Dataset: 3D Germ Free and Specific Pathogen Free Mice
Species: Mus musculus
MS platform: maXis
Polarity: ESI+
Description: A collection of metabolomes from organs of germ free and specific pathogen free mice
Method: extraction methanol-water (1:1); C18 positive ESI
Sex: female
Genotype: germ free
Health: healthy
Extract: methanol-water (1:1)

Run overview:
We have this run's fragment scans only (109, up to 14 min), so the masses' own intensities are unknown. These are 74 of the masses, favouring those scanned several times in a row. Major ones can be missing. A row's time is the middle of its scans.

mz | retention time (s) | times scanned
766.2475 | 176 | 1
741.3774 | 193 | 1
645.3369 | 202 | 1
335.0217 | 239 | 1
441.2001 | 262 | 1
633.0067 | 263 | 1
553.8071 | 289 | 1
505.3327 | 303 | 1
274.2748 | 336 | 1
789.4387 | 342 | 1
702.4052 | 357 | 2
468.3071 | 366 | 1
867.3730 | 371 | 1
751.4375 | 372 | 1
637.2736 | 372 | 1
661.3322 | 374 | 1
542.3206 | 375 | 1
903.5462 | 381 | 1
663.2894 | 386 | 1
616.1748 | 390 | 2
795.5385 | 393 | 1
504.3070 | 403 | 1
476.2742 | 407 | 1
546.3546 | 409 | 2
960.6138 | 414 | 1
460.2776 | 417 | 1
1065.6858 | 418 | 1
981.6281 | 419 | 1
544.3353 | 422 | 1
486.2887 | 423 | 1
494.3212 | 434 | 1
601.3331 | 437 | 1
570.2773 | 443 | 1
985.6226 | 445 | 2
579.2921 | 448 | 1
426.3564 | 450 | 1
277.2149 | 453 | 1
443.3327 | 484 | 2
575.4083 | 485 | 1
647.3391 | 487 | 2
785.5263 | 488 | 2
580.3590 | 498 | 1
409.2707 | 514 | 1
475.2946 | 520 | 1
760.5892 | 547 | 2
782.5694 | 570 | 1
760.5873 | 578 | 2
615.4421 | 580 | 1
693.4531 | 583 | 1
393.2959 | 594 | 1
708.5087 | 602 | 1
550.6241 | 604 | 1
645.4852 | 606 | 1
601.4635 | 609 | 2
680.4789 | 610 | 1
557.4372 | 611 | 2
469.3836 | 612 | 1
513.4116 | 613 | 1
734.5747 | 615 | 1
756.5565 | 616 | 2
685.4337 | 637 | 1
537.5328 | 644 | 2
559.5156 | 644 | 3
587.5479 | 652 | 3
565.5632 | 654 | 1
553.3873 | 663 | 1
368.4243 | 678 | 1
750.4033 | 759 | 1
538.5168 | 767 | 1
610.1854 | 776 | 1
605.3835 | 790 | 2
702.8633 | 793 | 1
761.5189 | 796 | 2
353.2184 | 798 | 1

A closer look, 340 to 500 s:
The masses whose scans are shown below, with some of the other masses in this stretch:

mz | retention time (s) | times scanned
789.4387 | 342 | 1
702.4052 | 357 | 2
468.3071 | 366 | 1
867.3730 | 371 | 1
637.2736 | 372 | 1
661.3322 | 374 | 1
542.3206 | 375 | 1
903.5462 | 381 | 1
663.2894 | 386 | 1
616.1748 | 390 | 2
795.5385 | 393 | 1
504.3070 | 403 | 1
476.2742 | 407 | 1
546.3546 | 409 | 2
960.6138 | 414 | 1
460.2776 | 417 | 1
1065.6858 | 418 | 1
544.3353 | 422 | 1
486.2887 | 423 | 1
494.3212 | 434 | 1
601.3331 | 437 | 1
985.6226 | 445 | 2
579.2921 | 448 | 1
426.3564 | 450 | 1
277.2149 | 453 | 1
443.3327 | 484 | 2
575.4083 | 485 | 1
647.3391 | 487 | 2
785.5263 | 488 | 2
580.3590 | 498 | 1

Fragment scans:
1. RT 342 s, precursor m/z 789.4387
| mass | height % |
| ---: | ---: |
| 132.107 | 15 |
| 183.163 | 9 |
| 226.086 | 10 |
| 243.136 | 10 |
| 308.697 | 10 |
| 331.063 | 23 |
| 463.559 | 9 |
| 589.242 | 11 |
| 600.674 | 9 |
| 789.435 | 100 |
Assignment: Tentative composition C41H66NaO13+.

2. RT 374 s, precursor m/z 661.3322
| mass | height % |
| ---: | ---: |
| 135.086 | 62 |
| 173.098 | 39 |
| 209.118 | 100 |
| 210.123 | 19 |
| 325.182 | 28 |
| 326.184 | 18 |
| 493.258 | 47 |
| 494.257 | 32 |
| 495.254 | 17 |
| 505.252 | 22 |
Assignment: Tentative composition C39H49O9+. A better scan would help confirm this.

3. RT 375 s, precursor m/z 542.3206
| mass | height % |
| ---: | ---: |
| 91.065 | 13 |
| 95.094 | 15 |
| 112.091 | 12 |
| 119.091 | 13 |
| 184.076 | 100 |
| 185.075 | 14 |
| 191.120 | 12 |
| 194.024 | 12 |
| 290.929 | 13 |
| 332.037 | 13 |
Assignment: Tentative composition C28H49NO7P+. A better scan would help confirm this.

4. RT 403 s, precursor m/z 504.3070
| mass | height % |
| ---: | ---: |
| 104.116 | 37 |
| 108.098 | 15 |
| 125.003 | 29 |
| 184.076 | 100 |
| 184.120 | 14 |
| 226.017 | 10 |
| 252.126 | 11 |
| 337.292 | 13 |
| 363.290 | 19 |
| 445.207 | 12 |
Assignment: Tentative composition C25H47NO7P+. Class: Glycerophospholipids.
Peak assignments:
  m/z 363.290 C23H39O3+
  m/z 184.076 C12H10NO+

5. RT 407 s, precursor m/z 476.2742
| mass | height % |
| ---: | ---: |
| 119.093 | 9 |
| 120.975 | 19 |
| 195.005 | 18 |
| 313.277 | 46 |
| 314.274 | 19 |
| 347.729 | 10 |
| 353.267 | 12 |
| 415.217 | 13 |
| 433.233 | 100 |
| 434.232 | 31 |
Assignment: Probably LPE 16:0, C21H44NO7P, as [M+Na]+.
Peak assignments:
  m/z 433.233 C19H39NaO7P+ loss of C2H5N
  m/z 353.267 C19H38NaO4+

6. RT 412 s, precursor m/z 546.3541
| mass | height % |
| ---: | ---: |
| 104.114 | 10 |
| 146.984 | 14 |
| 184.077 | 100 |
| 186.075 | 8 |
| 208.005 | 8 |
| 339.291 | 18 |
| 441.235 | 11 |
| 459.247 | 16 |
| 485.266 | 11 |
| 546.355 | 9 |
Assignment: Probably LPC 20:3, C28H52NO7P, as [M+H]+.
Peak assignments:
  m/z 339.291 C21H39O3+
  m/z 186.075 C8H12NO4+
  m/z 184.077 C12H10NO+
  m/z 146.984 C4H4O4P+

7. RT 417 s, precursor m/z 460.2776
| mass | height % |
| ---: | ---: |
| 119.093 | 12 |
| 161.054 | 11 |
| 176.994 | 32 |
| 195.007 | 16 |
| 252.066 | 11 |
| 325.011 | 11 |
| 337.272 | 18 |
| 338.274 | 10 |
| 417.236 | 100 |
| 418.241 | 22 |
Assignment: A weak lead: LPE O-16:1, C21H44NO6P, [M+Na]+.
Peak assignments:
  m/z 417.236 C19H39NaO6P+ loss of C2H5N
  m/z 337.272 C19H38NaO3+

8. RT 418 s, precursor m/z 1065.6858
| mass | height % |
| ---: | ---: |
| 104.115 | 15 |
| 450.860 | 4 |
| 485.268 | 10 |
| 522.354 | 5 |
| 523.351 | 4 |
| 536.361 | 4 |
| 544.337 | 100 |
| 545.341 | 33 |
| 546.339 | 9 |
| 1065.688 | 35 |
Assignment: Tentative composition C52H104N2NaO14P2+. This ion alone may not settle the call. Some main peaks are unassigned, so the spectrum may be mixed.

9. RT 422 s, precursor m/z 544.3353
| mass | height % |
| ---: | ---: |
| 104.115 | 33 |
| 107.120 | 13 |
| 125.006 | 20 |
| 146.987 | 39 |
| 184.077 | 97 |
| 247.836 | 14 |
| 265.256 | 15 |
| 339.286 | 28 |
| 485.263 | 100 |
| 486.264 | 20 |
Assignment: Tentative composition C26H52NNaO7P+.

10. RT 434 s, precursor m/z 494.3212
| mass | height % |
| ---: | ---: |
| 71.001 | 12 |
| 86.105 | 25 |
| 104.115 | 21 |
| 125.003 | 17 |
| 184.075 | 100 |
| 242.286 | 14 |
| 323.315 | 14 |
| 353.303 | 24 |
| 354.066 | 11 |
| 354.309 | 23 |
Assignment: Neutral losses: C2H8NO4P to 353.303.

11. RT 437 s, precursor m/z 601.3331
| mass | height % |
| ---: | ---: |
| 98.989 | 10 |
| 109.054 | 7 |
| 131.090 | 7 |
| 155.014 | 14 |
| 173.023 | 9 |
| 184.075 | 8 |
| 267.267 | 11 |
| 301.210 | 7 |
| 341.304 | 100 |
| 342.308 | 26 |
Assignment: A weak lead: LPI 18:0, C27H53O12P, [M+H]+. A better scan would help confirm this.
Peak assignments:
  m/z 341.304 C21H41O3+
  m/z 267.267 C18H35O+

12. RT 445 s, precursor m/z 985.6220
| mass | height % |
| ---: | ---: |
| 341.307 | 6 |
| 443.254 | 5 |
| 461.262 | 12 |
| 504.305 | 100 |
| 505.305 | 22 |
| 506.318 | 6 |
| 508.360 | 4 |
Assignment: Tentative composition C46H96N2NaO14P2+.

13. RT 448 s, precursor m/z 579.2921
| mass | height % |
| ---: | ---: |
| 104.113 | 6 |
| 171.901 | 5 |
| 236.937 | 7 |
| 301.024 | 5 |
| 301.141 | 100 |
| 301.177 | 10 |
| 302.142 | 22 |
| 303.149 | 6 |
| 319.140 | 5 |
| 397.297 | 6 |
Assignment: Tentative composition C32H44NaO8+.
Peak assignments:
  m/z 319.140 C14H23O8+
  m/z 301.177 C17H26NaO3+
  m/z 301.141 C16H22NaO4+

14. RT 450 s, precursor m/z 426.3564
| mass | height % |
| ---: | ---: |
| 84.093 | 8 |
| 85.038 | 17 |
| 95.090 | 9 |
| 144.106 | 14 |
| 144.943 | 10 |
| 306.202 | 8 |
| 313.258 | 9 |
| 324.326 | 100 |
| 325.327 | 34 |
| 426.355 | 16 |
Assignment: Tentative composition C25H48NO4+. A better scan would help confirm this.
Peak assignments:
  m/z 426.355 precursor
  m/z 324.326 C21H42NO+

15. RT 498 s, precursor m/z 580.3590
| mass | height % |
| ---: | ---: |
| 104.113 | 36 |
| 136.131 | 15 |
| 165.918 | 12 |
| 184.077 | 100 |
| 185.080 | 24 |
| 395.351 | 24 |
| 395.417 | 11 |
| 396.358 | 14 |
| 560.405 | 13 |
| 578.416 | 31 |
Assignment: Tentative composition C28H55NO9P+.

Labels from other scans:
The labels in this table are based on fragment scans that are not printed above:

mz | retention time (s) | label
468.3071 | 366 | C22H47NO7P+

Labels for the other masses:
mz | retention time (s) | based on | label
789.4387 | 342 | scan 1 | tentatively C41H66NaO13+
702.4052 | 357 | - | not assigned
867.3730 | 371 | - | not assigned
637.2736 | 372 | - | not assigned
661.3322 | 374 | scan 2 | tentatively C39H49O9+
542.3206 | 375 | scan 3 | tentatively C28H49NO7P+
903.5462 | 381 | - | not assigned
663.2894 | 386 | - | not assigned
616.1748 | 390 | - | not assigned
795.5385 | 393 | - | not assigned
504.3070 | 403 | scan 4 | tentatively C25H47NO7P+
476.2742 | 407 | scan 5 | likely LPE 16:0, C21H44NO7P [M+Na]+
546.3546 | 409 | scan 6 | likely LPC 20:3, C28H52NO7P [M+H]+
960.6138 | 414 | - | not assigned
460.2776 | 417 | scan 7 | tentatively LPE O-16:1, C21H44NO6P [M+Na]+
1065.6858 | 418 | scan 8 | tentatively C52H104N2NaO14P2+ (the spectrum may be mixed)
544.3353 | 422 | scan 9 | tentatively C26H52NNaO7P+
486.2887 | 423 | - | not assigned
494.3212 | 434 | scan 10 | not assigned
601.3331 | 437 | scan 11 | tentatively LPI 18:0, C27H53O12P [M+H]+
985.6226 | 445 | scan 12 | tentatively C46H96N2NaO14P2+
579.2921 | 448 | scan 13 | tentatively C32H44NaO8+
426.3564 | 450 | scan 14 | tentatively C25H48NO4+
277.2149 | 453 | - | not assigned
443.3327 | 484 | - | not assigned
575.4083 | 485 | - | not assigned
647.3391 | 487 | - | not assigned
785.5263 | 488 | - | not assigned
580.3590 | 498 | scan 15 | tentatively C28H55NO9P+